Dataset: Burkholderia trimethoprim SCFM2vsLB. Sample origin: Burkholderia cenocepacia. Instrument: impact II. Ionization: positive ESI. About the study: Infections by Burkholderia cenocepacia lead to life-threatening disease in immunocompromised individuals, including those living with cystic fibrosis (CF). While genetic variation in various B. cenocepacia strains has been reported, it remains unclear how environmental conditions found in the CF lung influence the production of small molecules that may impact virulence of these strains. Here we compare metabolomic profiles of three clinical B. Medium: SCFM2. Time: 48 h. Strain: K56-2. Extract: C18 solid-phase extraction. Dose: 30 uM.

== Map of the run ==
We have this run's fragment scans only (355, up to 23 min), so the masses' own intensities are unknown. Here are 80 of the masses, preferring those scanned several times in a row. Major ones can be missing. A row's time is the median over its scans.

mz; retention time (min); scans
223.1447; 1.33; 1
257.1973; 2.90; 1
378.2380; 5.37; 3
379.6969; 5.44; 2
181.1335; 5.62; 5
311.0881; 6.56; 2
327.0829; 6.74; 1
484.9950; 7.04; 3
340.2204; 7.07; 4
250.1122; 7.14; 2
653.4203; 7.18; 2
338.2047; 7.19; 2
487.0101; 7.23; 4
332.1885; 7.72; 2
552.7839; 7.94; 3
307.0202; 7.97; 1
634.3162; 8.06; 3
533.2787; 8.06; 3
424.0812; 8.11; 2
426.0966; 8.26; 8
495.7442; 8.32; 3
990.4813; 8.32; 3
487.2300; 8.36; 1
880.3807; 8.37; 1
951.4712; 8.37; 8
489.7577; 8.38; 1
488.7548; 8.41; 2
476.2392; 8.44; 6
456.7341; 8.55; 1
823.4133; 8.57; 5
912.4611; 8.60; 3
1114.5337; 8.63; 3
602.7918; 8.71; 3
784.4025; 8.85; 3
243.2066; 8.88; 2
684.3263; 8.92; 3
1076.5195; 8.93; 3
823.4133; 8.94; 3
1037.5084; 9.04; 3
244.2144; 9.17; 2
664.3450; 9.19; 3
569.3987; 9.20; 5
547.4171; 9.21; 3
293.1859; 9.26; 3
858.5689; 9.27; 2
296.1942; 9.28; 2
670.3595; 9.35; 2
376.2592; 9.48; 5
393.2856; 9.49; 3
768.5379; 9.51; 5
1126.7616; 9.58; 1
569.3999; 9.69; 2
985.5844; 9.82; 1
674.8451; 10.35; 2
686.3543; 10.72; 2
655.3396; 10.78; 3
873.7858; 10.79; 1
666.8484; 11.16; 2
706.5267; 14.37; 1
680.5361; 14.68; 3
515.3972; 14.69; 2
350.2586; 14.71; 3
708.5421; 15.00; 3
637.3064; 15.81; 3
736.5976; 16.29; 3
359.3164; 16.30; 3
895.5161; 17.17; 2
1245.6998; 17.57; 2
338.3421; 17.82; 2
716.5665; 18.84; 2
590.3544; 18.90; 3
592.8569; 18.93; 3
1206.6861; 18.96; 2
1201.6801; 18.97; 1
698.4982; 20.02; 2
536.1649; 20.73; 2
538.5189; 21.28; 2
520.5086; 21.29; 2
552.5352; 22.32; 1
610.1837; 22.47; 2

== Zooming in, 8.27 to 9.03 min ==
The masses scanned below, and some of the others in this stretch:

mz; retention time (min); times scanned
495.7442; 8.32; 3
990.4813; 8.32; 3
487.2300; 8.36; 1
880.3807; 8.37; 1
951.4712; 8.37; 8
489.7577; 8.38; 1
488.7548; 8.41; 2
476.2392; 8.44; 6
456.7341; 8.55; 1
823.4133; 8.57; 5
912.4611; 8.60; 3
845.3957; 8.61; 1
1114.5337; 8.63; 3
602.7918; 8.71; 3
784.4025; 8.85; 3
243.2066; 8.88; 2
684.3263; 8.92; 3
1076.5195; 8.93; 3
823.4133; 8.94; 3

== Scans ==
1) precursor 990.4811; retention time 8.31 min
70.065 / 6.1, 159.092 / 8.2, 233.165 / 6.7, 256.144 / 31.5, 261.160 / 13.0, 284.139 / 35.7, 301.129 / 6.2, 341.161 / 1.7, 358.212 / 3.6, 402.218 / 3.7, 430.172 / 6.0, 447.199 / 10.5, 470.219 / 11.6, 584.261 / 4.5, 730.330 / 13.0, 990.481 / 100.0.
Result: Likely formula C51H63N11O10 ([M+H]+, ion C51H64N11O10+). Likely class: Polypeptides.
Peaks:
  70.065 C4H8N+
  159.092 C10H11N2+
  233.165 C14H21N2O+
  256.144 C15H18N3O+
  990.481 C51H64N11O10+ (precursor)

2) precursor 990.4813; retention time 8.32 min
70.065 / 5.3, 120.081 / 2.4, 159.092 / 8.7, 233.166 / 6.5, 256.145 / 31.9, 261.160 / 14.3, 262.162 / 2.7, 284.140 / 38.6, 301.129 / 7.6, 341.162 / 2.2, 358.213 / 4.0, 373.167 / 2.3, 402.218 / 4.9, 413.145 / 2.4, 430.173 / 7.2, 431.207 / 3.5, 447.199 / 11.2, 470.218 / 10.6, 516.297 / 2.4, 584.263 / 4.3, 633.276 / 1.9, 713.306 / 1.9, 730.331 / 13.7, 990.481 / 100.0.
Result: Likely formula C51H63N11O10 ([M+H]+, ion C51H64N11O10+).
Peaks:
  70.065 C4H8N+
  120.081 C8H10N+
  159.092 C10H11N2+
  233.166 C14H21N2O+
  261.160 C15H21N2O2+
  990.481 C51H64N11O10+ (precursor)

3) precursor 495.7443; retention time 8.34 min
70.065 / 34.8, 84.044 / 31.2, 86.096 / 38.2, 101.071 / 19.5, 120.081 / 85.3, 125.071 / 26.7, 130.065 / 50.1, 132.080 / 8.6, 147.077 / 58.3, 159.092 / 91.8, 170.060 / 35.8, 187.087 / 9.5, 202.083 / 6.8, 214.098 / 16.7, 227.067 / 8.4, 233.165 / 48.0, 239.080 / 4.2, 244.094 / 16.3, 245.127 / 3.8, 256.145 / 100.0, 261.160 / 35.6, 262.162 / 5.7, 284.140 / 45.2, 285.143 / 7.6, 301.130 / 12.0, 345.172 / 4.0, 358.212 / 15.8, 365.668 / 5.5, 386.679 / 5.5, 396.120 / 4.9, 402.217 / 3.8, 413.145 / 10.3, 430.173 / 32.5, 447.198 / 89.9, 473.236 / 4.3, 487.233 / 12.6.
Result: Low-mass fragments fit 101.071 C4H9N2O+, 86.096 C5H12N+, 70.065 C4H8N+. Possible markers: 86.096 (leucine or isoleucine immonium), 70.065 (proline immonium).

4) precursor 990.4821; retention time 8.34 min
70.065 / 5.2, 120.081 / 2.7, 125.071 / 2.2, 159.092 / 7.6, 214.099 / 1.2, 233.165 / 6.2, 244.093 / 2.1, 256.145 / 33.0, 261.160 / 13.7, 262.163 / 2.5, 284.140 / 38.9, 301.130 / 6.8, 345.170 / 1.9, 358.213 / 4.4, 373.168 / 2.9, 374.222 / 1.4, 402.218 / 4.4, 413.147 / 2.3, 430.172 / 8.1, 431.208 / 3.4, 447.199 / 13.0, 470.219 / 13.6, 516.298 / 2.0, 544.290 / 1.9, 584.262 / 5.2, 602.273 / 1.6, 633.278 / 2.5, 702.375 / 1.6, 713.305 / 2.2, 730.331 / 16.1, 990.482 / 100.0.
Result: Likely formula C51H63N11O10 ([M+H]+, ion C51H64N11O10+). Likely class: Polypeptides.
Peaks:
  70.065 C4H8N+
  120.081 C8H10N+
  125.071 C6H9N2O+
  159.092 C10H11N2+
  233.165 C14H21N2O+
  261.160 C15H21N2O2+
  990.482 C51H64N11O10+ (precursor)

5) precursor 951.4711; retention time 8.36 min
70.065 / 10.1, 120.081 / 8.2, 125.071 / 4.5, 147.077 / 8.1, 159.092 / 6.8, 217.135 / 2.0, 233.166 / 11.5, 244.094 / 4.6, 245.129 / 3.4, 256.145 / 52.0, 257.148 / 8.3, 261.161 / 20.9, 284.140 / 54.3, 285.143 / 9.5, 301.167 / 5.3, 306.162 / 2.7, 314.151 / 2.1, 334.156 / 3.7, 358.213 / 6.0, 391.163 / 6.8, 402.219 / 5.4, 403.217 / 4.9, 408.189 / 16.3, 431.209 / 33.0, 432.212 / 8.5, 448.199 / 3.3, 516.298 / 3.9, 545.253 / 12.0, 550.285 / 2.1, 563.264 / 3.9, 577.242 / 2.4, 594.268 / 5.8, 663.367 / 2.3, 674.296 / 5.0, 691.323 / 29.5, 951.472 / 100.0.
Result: Best ion formula, uncertain: C49H63N10O10+.
Peaks:
  70.065 C4H8N+
  120.081 C8H10N+
  125.071 C6H9N2O+
  147.077 C5H11N2O3+
  159.092 C10H11N2+
  233.166 C14H21N2O+
  951.472 C49H63N10O10+ (precursor)

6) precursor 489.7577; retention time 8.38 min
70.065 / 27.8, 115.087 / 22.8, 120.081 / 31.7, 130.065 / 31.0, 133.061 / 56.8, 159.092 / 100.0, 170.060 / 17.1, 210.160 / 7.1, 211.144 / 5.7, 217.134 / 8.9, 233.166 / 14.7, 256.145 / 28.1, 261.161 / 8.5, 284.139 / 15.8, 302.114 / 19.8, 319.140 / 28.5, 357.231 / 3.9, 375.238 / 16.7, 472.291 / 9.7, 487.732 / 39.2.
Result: Low-mass fragments fit 115.087 C5H11N2O+, 70.065 C4H8N+. Possible markers: 70.065 (proline immonium).

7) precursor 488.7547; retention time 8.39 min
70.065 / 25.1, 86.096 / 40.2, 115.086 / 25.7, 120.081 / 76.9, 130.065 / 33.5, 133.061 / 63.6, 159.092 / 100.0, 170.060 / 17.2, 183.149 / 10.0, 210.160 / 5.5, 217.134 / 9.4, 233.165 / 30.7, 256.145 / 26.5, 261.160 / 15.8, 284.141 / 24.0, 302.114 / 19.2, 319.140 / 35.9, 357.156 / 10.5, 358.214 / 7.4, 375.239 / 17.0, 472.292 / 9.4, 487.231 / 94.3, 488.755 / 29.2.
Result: Low-mass fragments fit 115.086 C5H11N2O+, 86.096 C5H12N+, 70.065 C4H8N+. Possible markers: 86.096 (leucine or isoleucine immonium), 70.065 (proline immonium).

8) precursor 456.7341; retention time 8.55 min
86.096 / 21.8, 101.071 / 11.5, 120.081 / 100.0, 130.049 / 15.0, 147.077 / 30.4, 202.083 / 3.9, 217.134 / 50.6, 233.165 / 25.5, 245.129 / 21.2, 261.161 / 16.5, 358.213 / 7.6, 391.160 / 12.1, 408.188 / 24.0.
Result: Low-mass fragments fit 101.071 C4H9N2O+, 86.096 C5H12N+. Possible markers: 86.096 (leucine or isoleucine immonium).

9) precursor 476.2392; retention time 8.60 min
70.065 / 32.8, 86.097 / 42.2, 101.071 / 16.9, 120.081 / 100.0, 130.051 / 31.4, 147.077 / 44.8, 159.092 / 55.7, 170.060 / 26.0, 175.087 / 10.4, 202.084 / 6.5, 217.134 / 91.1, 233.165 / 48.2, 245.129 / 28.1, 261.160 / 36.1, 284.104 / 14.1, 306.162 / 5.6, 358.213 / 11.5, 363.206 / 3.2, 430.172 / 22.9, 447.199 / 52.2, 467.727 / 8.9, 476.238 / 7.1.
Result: Low-mass fragments fit 101.071 C4H9N2O+, 86.097 C5H12N+, 70.065 C4H8N+. Possible markers: 86.097 (leucine or isoleucine immonium), 70.065 (proline immonium).

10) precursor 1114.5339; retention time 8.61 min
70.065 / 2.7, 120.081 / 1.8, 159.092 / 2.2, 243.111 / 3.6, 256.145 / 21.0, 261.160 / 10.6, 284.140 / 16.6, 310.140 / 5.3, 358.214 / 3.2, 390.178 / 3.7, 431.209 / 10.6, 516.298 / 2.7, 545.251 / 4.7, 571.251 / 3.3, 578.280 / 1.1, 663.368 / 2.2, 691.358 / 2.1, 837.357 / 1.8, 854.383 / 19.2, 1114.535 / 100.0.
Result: Low-mass fragments fit 120.081 C8H10N+, 70.065 C4H8N+.

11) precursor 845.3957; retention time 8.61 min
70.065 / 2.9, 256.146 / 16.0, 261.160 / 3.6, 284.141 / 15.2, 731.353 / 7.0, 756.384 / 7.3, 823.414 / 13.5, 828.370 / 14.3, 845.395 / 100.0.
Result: Tentatively CCC(C)C(NC(=O)C(N)Cc1c[nH]c2ccccc12)C(=O)NC(Cc1ccccc1)C(=O)NC(CC(N)=O)C(=O)N1CCCC1C(=O)NC(Cc1ccccc1)C(=O)O or a related isomer (C44H54N8O8, [M+Na]+). Another ion of the same compound would help confirm this.
Peaks:
  70.065 C4H8N+
  256.146 C15H18N3O+
  828.370 C44H51N7NaO8+ (NH3 lost)
  845.395 C44H54N8NaO8+ (precursor)

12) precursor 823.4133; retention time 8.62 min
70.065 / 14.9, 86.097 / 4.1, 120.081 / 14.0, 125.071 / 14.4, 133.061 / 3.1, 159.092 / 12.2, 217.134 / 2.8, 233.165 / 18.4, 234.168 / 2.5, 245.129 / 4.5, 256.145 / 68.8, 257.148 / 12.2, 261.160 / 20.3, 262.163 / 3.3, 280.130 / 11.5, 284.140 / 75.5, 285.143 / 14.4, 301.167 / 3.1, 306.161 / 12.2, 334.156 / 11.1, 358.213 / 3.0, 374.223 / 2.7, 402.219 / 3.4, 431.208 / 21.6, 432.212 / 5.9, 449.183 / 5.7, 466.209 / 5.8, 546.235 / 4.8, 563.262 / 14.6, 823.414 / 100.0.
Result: Elutes with scan 11, and together they fit one molecule, C44H54N8O8, as [M+Na]+ there and [M+H]+ here. Tentatively CCC(C)C(NC(=O)C(N)Cc1c[nH]c2ccccc12)C(=O)NC(Cc1ccccc1)C(=O)NC(CC(N)=O)C(=O)N1CCCC1C(=O)NC(Cc1ccccc1)C(=O)O or a related isomer (C44H54N8O8, [M+H]+).
Peaks:
  70.065 C4H8N+
  86.097 C5H12N+
  120.081 C8H10N+
  125.071 C6H9N2O+
  133.061 C4H9N2O3+
  159.092 C10H11N2+
  233.165 C14H21N2O+
  256.145 C15H18N3O+
  261.160 C15H21N2O2+
  284.140 C16H18N3O2+
  306.161 C19H20N3O+
  823.414 C44H55N8O8+ (precursor)

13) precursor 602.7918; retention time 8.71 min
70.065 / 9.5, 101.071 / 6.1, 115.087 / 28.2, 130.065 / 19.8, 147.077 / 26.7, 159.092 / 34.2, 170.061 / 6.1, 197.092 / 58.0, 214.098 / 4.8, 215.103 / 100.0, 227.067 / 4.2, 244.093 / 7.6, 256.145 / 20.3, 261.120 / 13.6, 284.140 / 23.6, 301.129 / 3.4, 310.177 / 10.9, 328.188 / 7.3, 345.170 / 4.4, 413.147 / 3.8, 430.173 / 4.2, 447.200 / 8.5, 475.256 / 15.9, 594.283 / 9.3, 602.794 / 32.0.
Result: Low-mass fragments fit 115.087 C5H11N2O+, 101.071 C4H9N2O+, 70.065 C4H8N+.

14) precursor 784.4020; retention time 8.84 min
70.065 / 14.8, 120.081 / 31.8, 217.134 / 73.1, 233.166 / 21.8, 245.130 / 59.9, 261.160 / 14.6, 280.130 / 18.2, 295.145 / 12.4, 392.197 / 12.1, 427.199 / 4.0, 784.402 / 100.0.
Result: Likely formula C42H53N7O8 ([M+H]+, ion C42H54N7O8+).
Peaks:
  70.065 C4H8N+
  120.081 C8H10N+
  217.134 C13H17N2O+
  233.166 C14H21N2O+
  261.160 C15H21N2O2+
  784.402 C42H54N7O8+ (precursor)

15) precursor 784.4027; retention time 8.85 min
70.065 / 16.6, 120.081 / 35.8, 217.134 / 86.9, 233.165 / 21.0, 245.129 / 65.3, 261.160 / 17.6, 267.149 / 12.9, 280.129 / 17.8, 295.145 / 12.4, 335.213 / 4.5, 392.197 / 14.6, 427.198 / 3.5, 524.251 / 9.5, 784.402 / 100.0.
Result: Likely formula C42H53N7O8 ([M+H]+, ion C42H54N7O8+).
Peaks:
  70.065 C4H8N+
  120.081 C8H10N+
  217.134 C13H17N2O+
  233.165 C14H21N2O+
  245.129 C14H17N2O2+
  261.160 C15H21N2O2+
  267.149 C17H19N2O+
  335.213 C22H27N2O+
  784.402 C42H54N7O8+ (precursor)

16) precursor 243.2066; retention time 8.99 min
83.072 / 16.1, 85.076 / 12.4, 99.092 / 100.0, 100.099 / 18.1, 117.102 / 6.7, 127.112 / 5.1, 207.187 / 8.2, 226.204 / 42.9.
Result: Best ion formula, uncertain: C13H27N2O2+.
Peaks:
  85.076 C4H9N2+ (C9H18O2 lost)
  99.092 C5H11N2+ (C8H16O2 lost)
  117.102 C5H13N2O+ (C8H14O lost)
  127.112 C8H15O+ (C5H12N2O lost)
  207.187 C13H23N2+ (2 H2O lost)

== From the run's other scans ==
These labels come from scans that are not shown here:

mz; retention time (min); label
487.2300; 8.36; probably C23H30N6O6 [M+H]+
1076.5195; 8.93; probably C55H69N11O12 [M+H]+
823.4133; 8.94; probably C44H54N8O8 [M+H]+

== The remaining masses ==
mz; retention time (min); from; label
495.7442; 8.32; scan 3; unassigned
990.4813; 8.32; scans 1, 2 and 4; probably C51H63N11O10 [M+H]+
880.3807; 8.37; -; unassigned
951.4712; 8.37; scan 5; tentatively C49H63N10O10+
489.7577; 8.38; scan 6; unassigned
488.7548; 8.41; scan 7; unassigned
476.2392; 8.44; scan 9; unassigned
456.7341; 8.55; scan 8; unassigned
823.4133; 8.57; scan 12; tentatively CCC(C)C(NC(=O)C(N)Cc1c[nH]c2ccccc12)C(=O)NC(Cc1ccccc1)C(=O)NC(CC(N)=O)C(=O)N1CCCC1C(=O)NC(Cc1ccccc1)C(=O)O or an isomer, C44H54N8O8 [M+H]+
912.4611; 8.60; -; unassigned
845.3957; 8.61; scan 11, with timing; probably [M+Na]+ of the molecule that gives 823.4133 (C44H54N8O8)
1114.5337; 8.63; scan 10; unassigned
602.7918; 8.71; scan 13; unassigned
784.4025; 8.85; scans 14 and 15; probably C42H53N7O8 [M+H]+
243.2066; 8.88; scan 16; tentatively C13H27N2O2+
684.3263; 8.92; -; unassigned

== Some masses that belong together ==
- At 8.57 min, 2 masses probably come from one molecule, tentatively CCC(C)C(NC(=O)C(N)Cc1c[nH]c2ccccc12)C(=O)NC(Cc1ccccc1)C(=O)NC(CC(N)=O)C(=O)N1CCCC1C(=O)NC(Cc1ccccc1)C(=O)O or an isomer (C44H54N8O8): 823.4133 [M+H]+ and 845.3957 [M+Na]+.